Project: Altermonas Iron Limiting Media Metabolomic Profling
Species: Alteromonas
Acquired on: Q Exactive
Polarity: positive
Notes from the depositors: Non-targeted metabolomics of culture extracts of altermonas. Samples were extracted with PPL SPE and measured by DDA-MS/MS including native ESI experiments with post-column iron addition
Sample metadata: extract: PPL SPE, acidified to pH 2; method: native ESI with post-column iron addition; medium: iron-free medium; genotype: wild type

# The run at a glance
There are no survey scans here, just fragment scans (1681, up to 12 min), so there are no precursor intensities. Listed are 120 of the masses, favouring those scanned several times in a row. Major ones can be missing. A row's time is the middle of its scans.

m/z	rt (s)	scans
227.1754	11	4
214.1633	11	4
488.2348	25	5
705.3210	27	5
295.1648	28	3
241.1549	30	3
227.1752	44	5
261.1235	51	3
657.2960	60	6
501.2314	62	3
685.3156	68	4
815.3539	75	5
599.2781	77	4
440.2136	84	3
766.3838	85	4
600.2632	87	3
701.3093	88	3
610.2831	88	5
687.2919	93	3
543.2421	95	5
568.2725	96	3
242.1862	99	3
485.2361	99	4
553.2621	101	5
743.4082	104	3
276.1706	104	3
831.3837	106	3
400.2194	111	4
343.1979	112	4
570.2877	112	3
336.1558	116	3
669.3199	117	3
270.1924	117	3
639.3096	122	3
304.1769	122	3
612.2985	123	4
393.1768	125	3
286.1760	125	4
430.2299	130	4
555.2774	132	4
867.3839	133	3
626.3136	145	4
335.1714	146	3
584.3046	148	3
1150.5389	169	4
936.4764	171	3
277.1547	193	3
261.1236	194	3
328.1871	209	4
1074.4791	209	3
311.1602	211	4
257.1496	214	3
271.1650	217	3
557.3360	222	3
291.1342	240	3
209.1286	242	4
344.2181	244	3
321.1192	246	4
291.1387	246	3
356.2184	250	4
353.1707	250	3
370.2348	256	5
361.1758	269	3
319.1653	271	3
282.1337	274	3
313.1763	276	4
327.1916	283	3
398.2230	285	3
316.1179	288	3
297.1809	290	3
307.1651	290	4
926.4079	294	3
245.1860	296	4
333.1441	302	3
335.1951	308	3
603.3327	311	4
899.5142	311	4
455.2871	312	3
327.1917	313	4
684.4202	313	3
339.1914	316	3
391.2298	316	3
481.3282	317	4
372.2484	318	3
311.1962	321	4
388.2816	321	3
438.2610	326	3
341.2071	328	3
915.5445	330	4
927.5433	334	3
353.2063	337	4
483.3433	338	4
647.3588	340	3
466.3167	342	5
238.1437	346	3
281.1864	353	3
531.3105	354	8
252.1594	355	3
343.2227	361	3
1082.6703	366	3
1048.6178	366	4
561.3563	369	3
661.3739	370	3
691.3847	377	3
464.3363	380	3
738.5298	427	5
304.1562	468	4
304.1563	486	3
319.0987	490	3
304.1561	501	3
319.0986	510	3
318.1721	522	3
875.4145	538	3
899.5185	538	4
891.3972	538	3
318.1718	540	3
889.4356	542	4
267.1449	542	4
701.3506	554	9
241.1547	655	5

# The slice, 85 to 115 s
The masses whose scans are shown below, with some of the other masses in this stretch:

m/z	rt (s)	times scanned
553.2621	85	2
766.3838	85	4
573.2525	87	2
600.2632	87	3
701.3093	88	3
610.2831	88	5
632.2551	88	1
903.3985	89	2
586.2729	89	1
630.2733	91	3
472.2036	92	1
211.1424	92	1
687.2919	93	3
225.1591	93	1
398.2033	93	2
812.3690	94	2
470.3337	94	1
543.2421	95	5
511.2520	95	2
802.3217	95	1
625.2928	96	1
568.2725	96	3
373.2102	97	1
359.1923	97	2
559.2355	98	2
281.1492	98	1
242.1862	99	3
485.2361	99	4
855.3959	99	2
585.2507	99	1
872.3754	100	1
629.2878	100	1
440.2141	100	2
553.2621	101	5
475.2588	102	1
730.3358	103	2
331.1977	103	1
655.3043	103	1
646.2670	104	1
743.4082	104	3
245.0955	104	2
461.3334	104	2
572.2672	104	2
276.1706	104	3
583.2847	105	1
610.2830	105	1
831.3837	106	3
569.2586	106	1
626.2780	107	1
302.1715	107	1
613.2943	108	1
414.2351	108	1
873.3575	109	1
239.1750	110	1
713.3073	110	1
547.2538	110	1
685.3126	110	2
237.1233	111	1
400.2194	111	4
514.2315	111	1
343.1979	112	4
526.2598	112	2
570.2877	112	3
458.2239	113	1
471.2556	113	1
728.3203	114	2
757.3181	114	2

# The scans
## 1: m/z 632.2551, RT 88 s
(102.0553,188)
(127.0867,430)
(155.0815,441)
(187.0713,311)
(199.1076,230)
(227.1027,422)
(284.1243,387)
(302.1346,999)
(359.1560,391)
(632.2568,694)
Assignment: Small ions: 127.0867 C6H11N2O+, 102.0553 C4H8NO2+. No confident formula. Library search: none.

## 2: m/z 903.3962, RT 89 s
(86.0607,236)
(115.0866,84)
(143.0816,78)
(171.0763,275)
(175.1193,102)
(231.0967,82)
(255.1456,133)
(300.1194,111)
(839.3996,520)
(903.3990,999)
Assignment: Small ions: 171.0763 C7H11N2O3+, 143.0816 C6H11N2O2+, 115.0866 C5H11N2O+, 86.0607 C4H8NO+. No confident formula. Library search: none.

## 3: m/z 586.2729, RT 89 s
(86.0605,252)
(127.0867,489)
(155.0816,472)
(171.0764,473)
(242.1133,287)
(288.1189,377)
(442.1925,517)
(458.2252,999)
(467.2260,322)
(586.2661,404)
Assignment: Small ions: 171.0764 C7H11N2O3+, 127.0867 C6H11N2O+, 86.0605 C4H8NO+. No confident formula. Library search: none.

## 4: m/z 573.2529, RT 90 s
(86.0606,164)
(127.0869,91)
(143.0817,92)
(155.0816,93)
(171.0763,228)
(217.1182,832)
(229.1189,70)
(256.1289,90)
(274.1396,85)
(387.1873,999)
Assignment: Likely formula C23H36N6O11 ([M+H]+, ion C23H37N6O11+).
Peak formulas, by exact mass: 86.0606 = C4H8NO+; 127.0869 = C6H11N2O+; 143.0817 = C6H11N2O2+; 155.0816 = C7H11N2O2+; 171.0763 = C7H11N2O3+; 217.1182 = C9H17N2O4+; 256.1289 = C11H18N3O4+; 274.1396 = C11H20N3O5+
Structure candidates for C23H36N6O11 [M+H]+, most likely first: CC(O)C(NC(=O)C1CCCN1C(=O)CNC(=O)C1CC(O)CN1C(=O)C(CCC(=O)O)NC(=O)CN)C(=O)O (in silico) (0.17); not listed (0.83)

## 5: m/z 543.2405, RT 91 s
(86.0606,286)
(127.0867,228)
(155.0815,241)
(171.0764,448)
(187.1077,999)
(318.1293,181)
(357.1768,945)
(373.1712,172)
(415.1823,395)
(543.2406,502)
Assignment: Likely formula C22H34N6O10 ([M+H]+, ion C22H35N6O10+). A better scan would help confirm this.
Peak formulas, by exact mass: 86.0606 = C4H8NO+; 127.0867 = C6H11N2O+; 155.0815 = C7H11N2O2+; 171.0764 = C7H11N2O3+; 187.1077 = C8H15N2O3+; 318.1293 = C12H20N3O7+; 373.1712 = C15H25N4O7+ loss of C7H10N2O3; 415.1823 = C17H27N4O8+ loss of C5H8N2O2; 543.2406 = C22H35N6O10+ (precursor)
Structure candidates for C22H34N6O10 [M+H]+, most likely first: CC(NC(=O)CNC(=O)C(CCC(=O)O)NC(=O)C1CCCN1C(=O)CNC(=O)C1CC(O)CN1)C(=O)O (in silico) (0.11); not listed (0.89)

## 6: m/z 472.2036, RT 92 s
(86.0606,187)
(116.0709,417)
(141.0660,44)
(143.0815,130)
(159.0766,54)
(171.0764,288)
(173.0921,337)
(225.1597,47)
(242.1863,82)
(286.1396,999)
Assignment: Likely formula C19H29N5O9 ([M+H]+, ion C19H30N5O9+).
Peak formulas, by exact mass: 86.0606 = C4H8NO+; 116.0709 = C5H10NO2+; 141.0660 = C6H9N2O2+; 143.0815 = C6H11N2O2+; 159.0766 = C6H11N2O3+; 171.0764 = C7H11N2O3+; 173.0921 = C7H13N2O3+; 225.1597 = C12H21N2O2+; 242.1863 = C12H24N3O2+; 286.1396 = C12H20N3O5+ loss of C7H10N2O4
Structure candidates for C19H29N5O9 [M+H]+, most likely first: NCC(=O)NC(CCC(=O)O)C(=O)N1CC(O)CC1C(=O)NCC(=O)N1CCCC1C(=O)O (in silico) (0.16); not listed (0.84)

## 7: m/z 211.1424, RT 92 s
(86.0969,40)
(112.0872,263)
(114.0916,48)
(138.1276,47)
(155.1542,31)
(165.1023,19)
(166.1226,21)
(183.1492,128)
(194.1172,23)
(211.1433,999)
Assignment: Small ions: 155.1542 C9H19N2+, 138.1276 C9H16N+, 114.0916 C6H12NO+, 86.0969 C5H12N+. No confident formula. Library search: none.

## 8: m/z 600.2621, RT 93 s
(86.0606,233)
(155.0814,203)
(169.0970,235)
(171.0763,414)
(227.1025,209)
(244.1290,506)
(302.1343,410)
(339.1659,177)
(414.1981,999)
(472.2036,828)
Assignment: Small ions: 171.0763 C7H11N2O3+, 86.0606 C4H8NO+. Ranked ion formulas (unconfirmed): C23H42N3O15+ 0.47. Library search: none.

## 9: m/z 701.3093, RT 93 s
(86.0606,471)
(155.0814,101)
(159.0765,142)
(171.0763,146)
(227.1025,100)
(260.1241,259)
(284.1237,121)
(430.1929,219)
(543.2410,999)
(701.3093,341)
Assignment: Formula only (level 4): C27H48N4O17, [M+H]+.
Peak formulas, by exact mass: 86.0606 = C4H8NO+; 155.0814 = C7H11N2O2+; 159.0765 = C6H11N2O3+; 171.0763 = C7H11N2O3+; 227.1025 = C10H15N2O4+; 260.1241 = C10H18N3O5+; 284.1237 = C12H18N3O5+; 430.1929 = C16H32NO12+; 701.3093 = C27H49N4O17+ (precursor)

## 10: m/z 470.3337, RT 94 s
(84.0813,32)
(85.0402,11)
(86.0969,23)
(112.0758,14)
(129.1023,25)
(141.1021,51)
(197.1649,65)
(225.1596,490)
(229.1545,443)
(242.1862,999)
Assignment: Tentative composition C23H44N5O5+.
Peak formulas, by exact mass: 141.1021 = C7H13N2O+; 197.1649 = C11H21N2O+; 225.1596 = C12H21N2O2+; 229.1545 = C11H21N2O3+; 242.1862 = C12H24N3O2+

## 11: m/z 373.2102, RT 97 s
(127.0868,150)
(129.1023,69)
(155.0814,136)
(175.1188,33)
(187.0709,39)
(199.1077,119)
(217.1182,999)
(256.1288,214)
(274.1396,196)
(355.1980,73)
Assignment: Likely formula C16H28N4O6 ([M+H]+, ion C16H29N4O6+). Class: Polypeptides.
Peak formulas, by exact mass: 127.0868 = C6H11N2O+; 129.1023 = C6H13N2O+; 155.0814 = C7H11N2O2+; 199.1077 = C9H15N2O3+ loss of C7H14N2O3; 217.1182 = C9H17N2O4+ loss of C7H12N2O2; 256.1288 = C11H18N3O4+ loss of C5H11NO2; 274.1396 = C11H20N3O5+ loss of C5H9NO; 355.1980 = C16H27N4O5+ loss of H2O
Structure candidates for C16H28N4O6 [M+H]+, most likely first: CC(C)C(N)C(=O)NCC(=O)N1CCCC1C(=O)NC(C(=O)O)C(C)O (in silico) (0.16); not listed (0.84)

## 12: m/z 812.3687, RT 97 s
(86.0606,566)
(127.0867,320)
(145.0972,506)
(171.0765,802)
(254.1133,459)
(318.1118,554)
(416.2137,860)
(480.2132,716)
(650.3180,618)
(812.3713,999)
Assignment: Neutral losses: C6H10O5 to 650.3180. Small ions: 171.0765 C7H11N2O3+, 145.0972 C6H13N2O2+, 127.0867 C6H11N2O+, 86.0606 C4H8NO+. No confident formula. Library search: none.

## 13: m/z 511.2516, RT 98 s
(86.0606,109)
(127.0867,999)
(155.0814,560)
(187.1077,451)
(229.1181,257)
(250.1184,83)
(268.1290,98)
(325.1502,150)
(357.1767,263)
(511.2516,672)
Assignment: [M+H]+ of C22H34N6O8; a weak lead is CC(NC(=O)C1CCCN1C(=O)CNC(=O)C1CC(O)CN1C(=O)C1CCCN1C(=O)CN)C(=O)O or something close to it. Class: Polypeptides.
Peak formulas, by exact mass: 86.0606 = C4H8NO+; 127.0867 = C6H11N2O+; 155.0814 = C7H11N2O2+; 187.1077 = C8H15N2O3+; 229.1181 = C10H17N2O4+; 250.1184 = C12H16N3O3+; 268.1290 = C12H18N3O4+; 325.1502 = C14H21N4O5+ loss of C8H14N2O3; 357.1767 = C15H25N4O6+ loss of C7H10N2O2; 511.2516 = C22H35N6O8+ (precursor)
Structure candidates for C22H34N6O8 [M+H]+, most likely first: CC(NC(=O)C1CCCN1C(=O)CNC(=O)C1CC(O)CN1C(=O)C1CCCN1C(=O)CN)C(=O)O (0.45); not listed (0.55)

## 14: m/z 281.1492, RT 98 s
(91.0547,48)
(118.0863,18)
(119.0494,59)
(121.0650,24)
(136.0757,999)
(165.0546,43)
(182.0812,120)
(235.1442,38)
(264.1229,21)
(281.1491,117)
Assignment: [M+H]+ of Tyrosyl-Valine (C14H20N2O4); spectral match. CC(C)C(NC(=O)C(N)Cc1ccc(O)cc1)C(=O)O.
Peak formulas, by exact mass: 91.0547 = C7H7+ benzyl/tropylium; 118.0863 = C5H12NO2+ loss of C9H9NO2; 119.0494 = C8H7O+ loss of C6H14N2O3; 121.0650 = C8H9O+ loss of C6H12N2O3; 136.0757 = C8H10NO+ tyrosine immonium; 235.1442 = C13H19N2O2+ loss of CH2O2; 264.1229 = C14H18NO4+ loss of NH3; 281.1491 = C14H21N2O4+ (precursor)

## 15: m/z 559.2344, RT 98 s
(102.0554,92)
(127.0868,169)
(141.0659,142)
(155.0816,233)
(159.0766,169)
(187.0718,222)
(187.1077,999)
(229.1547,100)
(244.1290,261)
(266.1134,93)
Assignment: Small ions: 159.0766 C6H11N2O3+, 141.0659 C6H9N2O2+, 127.0868 C6H11N2O+, 102.0554 C4H8NO2+. No confident formula. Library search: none.

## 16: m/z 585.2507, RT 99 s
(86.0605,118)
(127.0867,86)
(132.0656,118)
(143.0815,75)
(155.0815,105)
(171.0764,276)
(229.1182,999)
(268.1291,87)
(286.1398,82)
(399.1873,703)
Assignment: Likely formula C24H36N6O11 ([M+H]+, ion C24H37N6O11+).
Peak formulas, by exact mass: 86.0605 = C4H8NO+; 127.0867 = C6H11N2O+; 132.0656 = C5H10NO3+; 143.0815 = C6H11N2O2+; 155.0815 = C7H11N2O2+; 171.0764 = C7H11N2O3+; 229.1182 = C10H17N2O4+; 268.1291 = C12H18N3O4+; 286.1398 = C12H20N3O5+
Structure candidates for C24H36N6O11 [M+H]+, most likely first: NCC(=O)NC(CCC(=O)O)C(=O)N1CC(O)CC1C(=O)NCC(=O)N1CCCC1C(=O)N1CC(O)CC1C(=O)O (in silico) (0.13); not listed (0.87)

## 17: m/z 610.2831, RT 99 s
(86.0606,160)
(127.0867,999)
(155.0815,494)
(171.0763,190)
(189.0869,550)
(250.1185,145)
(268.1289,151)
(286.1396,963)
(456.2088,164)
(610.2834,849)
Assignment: [M+H]+ of C26H39N7O10; a weak lead is NCC(=O)N1CCCC1C(=O)N1CC(O)CC1C(=O)NCC(=O)N1CCCC1C(=O)N1CC(O)CC1C(=O)NCC(=O)O or something close to it.
Peak formulas, by exact mass: 86.0606 = C4H8NO+; 127.0867 = C6H11N2O+; 155.0815 = C7H11N2O2+; 171.0763 = C7H11N2O3+; 189.0869 = C7H13N2O4+; 250.1185 = C12H16N3O3+; 268.1289 = C12H18N3O4+; 456.2088 = C19H30N5O8+ loss of C7H10N2O2; 610.2834 = C26H40N7O10+ (precursor)

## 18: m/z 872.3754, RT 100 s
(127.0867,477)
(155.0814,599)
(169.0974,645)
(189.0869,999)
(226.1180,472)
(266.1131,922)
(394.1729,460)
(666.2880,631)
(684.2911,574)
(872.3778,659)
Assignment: Small ions: 127.0867 C6H11N2O+. No confident formula. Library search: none.

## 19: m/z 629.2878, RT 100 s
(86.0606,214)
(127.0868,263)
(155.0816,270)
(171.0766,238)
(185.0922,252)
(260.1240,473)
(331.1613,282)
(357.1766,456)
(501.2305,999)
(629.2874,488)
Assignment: Small ions: 127.0868 C6H11N2O+, 86.0606 C4H8NO+. Ranked ion formulas (unconfirmed): C24H45N4O15+ 0.39. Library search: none.

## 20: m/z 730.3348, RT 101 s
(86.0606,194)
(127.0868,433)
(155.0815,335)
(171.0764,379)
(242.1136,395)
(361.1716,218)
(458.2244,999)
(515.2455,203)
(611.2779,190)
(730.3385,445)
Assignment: Small ions: 171.0764 C7H11N2O3+, 127.0868 C6H11N2O+, 86.0606 C4H8NO+. Ranked ion formulas (unconfirmed): C28H52N5O17+ 0.10. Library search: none.

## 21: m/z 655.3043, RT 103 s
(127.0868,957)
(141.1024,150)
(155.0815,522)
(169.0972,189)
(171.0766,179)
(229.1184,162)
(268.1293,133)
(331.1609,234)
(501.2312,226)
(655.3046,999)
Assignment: Small ions: 141.1024 C7H13N2O+, 127.0868 C6H11N2O+. Ranked ion formulas (unconfirmed): C31H47N2O13+ 0.13. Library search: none.

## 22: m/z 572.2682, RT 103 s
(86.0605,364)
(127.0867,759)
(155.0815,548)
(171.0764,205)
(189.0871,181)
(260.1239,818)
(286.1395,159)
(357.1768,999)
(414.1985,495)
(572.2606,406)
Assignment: Tentative composition C23H38N7O10+.
Peak formulas, by exact mass: 86.0605 = C4H8NO+; 127.0867 = C6H11N2O+; 155.0815 = C7H11N2O2+; 171.0764 = C7H11N2O3+; 189.0871 = C7H13N2O4+; 260.1239 = C10H18N3O5+; 414.1985 = C17H28N5O7+ loss of C6H10N2O3

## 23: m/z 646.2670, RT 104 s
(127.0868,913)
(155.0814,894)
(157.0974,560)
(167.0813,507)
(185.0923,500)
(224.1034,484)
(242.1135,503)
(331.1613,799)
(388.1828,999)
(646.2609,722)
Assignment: Small ions: 157.0974 C7H13N2O2+, 127.0868 C6H11N2O+. Ranked ion formulas (unconfirmed): C24H44N3O17+ 0.16. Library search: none.

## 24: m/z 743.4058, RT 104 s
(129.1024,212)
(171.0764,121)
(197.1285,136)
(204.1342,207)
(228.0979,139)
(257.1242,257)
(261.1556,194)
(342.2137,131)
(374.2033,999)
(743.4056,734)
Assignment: Small ions: 171.0764 C7H11N2O3+, 129.1024 C6H13N2O+. No confident formula. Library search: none.

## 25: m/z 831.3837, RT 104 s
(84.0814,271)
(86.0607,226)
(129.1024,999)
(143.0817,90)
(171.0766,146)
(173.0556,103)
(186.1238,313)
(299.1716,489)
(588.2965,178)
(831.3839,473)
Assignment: Small ions: 173.0556 C6H9N2O4+, 143.0817 C6H11N2O2+, 129.1024 C6H13N2O+, 86.0607 C4H8NO+, 84.0814 C5H10N+. No confident formula. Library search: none.

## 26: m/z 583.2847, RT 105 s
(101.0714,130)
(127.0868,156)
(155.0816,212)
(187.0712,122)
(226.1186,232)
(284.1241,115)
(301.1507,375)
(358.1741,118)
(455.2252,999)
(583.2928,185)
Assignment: Likely formula C24H38N8O9 ([M+H]+, ion C24H39N8O9+).
Peak formulas, by exact mass: 101.0714 = C4H9N2O+; 127.0868 = C6H11N2O+; 155.0816 = C7H11N2O2+; 187.0712 = C7H11N2O4+; 226.1186 = C10H16N3O3+
Structure candidates for C24H38N8O9 [M+H]+, most likely first: NCC(=O)N1CCCC1C(=O)NC(CCC(N)=O)C(=O)NCC(=O)N1CCCC1C(=O)NC(CCC(N)=O)C(=O)O (0.43); NC(=O)CCC(N)C(=O)NCC(=O)N1CCCC1C(=O)NC(CCC(N)=O)C(=O)NCC(=O)N1CCCC1C(=O)O (0.16); not listed (0.41)

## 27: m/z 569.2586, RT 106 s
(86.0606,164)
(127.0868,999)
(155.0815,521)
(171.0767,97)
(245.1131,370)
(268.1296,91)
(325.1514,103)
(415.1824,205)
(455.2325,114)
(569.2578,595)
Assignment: Small ions: 127.0868 C6H11N2O+, 86.0606 C4H8NO+. No confident formula. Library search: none.

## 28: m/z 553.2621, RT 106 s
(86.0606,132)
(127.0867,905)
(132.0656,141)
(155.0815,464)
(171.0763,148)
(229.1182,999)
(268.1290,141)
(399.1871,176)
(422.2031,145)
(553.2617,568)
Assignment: [M+H]+ of C24H36N6O9; a weak lead is NCC(=O)N1CCCC1C(=O)N1CC(O)CC1C(=O)NCC(=O)N1CCCC1C(=O)N1CC(O)CC1C(=O)O or something close to it.
Peak formulas, by exact mass: 86.0606 = C4H8NO+; 127.0867 = C6H11N2O+; 132.0656 = C5H10NO3+; 155.0815 = C7H11N2O2+; 171.0763 = C7H11N2O3+; 229.1182 = C10H17N2O4+; 268.1290 = C12H18N3O4+; 399.1871 = C17H27N4O7+ loss of C7H10N2O2; 422.2031 = C19H28N5O6+ loss of C5H9NO3; 553.2617 = C24H37N6O9+ (precursor)

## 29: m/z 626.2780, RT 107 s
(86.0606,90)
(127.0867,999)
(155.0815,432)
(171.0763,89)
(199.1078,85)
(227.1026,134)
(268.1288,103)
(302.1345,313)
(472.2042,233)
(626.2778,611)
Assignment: Likely formula C26H39N7O11 ([M+H]+, ion C26H40N7O11+). Class: Polypeptides.
Peak formulas, by exact mass: 86.0606 = C4H8NO+; 127.0867 = C6H11N2O+; 155.0815 = C7H11N2O2+; 171.0763 = C7H11N2O3+; 199.1078 = C9H15N2O3+; 227.1026 = C10H15N2O4+; 268.1288 = C12H18N3O4+; 472.2042 = C19H30N5O9+ loss of C7H10N2O2; 626.2778 = C26H40N7O11+ (precursor)

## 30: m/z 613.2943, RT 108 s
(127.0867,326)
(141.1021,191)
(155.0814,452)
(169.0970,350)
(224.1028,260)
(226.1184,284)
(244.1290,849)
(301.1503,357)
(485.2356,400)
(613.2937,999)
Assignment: Likely formula C25H40N8O10 ([M+H]+, ion C25H41N8O10+).
Peak formulas, by exact mass: 127.0867 = C6H11N2O+; 141.1021 = C7H13N2O+; 155.0814 = C7H11N2O2+; 169.0970 = C8H13N2O2+; 224.1028 = C10H14N3O3+; 226.1184 = C10H16N3O3+; 244.1290 = C10H18N3O4+; 613.2937 = C25H41N8O10+ (precursor)

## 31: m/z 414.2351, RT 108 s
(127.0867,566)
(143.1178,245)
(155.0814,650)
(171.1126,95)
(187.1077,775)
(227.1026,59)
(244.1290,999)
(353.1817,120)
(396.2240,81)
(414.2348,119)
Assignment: Likely CC(N)C(=O)NC(C(=O)NCC(=O)N1CCCC1C(=O)NC(C)C(=O)O)C(C)C or a close isomer (C18H31N5O6, [M+H]+).
Peak formulas, by exact mass: 127.0867 = C6H11N2O+; 143.1178 = C7H15N2O+; 155.0814 = C7H11N2O2+; 171.1126 = C8H15N2O2+; 187.1077 = C8H15N2O3+; 227.1026 = C10H15N2O4+ loss of C8H17N3O2; 244.1290 = C10H18N3O4+ loss of C8H14N2O2; 353.1817 = C16H25N4O5+ loss of C2H7NO; 396.2240 = C18H30N5O5+ loss of H2O; 414.2348 = C18H32N5O6+ (precursor)

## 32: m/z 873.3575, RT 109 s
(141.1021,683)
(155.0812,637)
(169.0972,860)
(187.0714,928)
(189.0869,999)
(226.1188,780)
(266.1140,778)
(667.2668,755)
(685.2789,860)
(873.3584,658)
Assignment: No confident formula. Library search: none.

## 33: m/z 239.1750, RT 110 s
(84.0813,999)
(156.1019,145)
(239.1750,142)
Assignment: Likely formula C13H22N2O2 ([M+H]+, ion C13H23N2O2+).
Peak formulas, by exact mass: 84.0813 = C5H10N+ loss of C8H13NO2; 156.1019 = C8H14NO2+ loss of C5H9N; 239.1750 = C13H23N2O2+ (precursor)

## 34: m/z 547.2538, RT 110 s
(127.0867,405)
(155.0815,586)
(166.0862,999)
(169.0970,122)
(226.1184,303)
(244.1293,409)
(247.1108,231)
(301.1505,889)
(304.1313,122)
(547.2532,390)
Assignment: Small ions: 127.0867 C6H11N2O+. No confident formula. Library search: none.

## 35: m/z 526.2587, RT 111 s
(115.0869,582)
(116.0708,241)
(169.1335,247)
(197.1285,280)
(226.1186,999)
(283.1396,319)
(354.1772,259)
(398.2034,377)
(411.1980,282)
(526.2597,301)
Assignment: Small ions: 116.0708 C5H10NO2+, 115.0869 C5H11N2O+. No confident formula. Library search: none.

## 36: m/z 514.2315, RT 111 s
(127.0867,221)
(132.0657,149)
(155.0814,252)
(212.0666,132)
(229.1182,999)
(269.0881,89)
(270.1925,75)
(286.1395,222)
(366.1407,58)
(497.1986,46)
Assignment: Small ions: 132.0657 C5H10NO3+, 127.0867 C6H11N2O+. No confident formula. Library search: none.

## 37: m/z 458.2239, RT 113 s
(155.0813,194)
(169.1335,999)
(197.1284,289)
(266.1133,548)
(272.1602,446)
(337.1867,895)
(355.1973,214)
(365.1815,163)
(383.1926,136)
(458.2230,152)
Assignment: Likely formula C19H31N5O8 ([M+H]+, ion C19H32N5O8+).
Peak formulas, by exact mass: 155.0813 = C7H11N2O2+; 169.1335 = C9H17N2O+; 197.1284 = C10H17N2O2+; 266.1133 = C12H16N3O4+ loss of C7H16N2O4; 272.1602 = C12H22N3O4+ loss of C7H10N2O4; 355.1973 = C16H27N4O5+ loss of C3H5NO3; 365.1815 = C17H25N4O5+ loss of C2H7NO3; 383.1926 = C17H27N4O6+ loss of C2H5NO2; 458.2230 = C19H32N5O8+ (precursor)
Structure candidates for C19H31N5O8 [M+H]+, most likely first: CC(C)C(NC(=O)C1CCCN1C(=O)CNC(=O)C(N)CCC(=O)O)C(=O)NCC(=O)O (in silico) (0.18); not listed (0.82)

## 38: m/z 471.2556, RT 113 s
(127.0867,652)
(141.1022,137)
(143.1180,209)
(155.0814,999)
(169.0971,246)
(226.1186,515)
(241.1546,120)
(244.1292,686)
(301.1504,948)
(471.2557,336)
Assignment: Likely formula C20H34N6O7 ([M+H]+, ion C20H35N6O7+).
Peak formulas, by exact mass: 127.0867 = C6H11N2O+; 141.1022 = C7H13N2O+; 143.1180 = C7H15N2O+; 155.0814 = C7H11N2O2+; 169.0971 = C8H13N2O2+; 226.1186 = C10H16N3O3+; 241.1546 = C12H21N2O3+; 244.1292 = C10H18N3O4+; 301.1504 = C12H21N4O5+ loss of C8H14N2O2; 471.2557 = C20H35N6O7+ (precursor)
Structure candidates for C20H34N6O7 [M+H]+, most likely first: CC(N)C(=O)NC(C(=O)NCC(=O)N1CCCC1C(=O)NC(C)C(=O)NCC(=O)O)C(C)C (in silico) (0.11); not listed (0.89)

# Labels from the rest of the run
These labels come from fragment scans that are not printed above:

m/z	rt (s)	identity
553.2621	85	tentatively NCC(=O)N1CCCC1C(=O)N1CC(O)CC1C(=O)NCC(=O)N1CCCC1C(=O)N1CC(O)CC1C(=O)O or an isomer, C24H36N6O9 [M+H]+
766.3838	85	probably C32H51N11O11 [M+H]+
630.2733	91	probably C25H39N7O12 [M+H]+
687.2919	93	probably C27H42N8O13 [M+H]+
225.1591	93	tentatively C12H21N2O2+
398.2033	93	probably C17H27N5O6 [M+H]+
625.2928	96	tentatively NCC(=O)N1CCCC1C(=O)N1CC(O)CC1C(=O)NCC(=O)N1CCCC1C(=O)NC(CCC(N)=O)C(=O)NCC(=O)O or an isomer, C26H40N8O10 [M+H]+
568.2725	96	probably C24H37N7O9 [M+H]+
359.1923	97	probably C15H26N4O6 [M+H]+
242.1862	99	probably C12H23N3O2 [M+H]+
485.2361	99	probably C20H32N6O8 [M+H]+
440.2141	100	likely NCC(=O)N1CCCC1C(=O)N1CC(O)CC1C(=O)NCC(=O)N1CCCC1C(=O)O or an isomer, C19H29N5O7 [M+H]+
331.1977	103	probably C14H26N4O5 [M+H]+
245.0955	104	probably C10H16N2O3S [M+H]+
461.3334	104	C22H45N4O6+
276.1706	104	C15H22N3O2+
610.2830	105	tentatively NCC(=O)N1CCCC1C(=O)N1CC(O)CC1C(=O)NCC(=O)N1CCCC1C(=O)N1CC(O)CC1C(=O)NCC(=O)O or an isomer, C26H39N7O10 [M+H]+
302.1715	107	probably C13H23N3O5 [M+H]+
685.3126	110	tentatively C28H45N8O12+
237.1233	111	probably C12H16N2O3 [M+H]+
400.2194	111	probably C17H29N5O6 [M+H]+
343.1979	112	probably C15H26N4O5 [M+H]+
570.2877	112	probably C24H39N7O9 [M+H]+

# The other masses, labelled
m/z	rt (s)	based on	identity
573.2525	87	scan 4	probably C23H36N6O11 [M+H]+
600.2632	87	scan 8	no label
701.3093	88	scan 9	probably C27H48N4O17 [M+H]+
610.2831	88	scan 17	tentatively NCC(=O)N1CCCC1C(=O)N1CC(O)CC1C(=O)NCC(=O)N1CCCC1C(=O)N1CC(O)CC1C(=O)NCC(=O)O or an isomer, C26H39N7O10 [M+H]+
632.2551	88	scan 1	no label
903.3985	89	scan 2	no label
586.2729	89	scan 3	no label
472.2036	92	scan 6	probably C19H29N5O9 [M+H]+
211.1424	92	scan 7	no label
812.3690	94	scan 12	no label
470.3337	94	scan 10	tentatively C23H44N5O5+
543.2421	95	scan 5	probably C22H34N6O10 [M+H]+
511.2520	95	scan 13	tentatively CC(NC(=O)C1CCCN1C(=O)CNC(=O)C1CC(O)CN1C(=O)C1CCCN1C(=O)CN)C(=O)O or an isomer, C22H34N6O8 [M+H]+
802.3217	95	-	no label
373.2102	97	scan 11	probably C16H28N4O6 [M+H]+
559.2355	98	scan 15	no label
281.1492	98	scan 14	putatively Tyrosyl-Valine, C14H20N2O4 [M+H]+
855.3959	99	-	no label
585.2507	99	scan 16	probably C24H36N6O11 [M+H]+
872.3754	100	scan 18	no label
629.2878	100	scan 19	no label
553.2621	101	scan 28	tentatively NCC(=O)N1CCCC1C(=O)N1CC(O)CC1C(=O)NCC(=O)N1CCCC1C(=O)N1CC(O)CC1C(=O)O or an isomer, C24H36N6O9 [M+H]+
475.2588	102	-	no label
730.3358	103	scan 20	no label
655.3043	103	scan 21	no label
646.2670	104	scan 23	no label
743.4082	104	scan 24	no label
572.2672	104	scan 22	tentatively C23H38N7O10+
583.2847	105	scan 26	probably C24H38N8O9 [M+H]+
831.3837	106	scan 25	no label
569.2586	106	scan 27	no label
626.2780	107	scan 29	probably C26H39N7O11 [M+H]+
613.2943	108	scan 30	probably C25H40N8O10 [M+H]+
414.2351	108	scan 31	likely CC(N)C(=O)NC(C(=O)NCC(=O)N1CCCC1C(=O)NC(C)C(=O)O)C(C)C or an isomer, C18H31N5O6 [M+H]+
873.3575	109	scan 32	no label
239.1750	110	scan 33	probably C13H22N2O2 [M+H]+
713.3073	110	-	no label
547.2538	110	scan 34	no label
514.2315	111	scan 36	no label
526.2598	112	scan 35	no label
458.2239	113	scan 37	probably C19H31N5O8 [M+H]+
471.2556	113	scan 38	probably C20H34N6O7 [M+H]+
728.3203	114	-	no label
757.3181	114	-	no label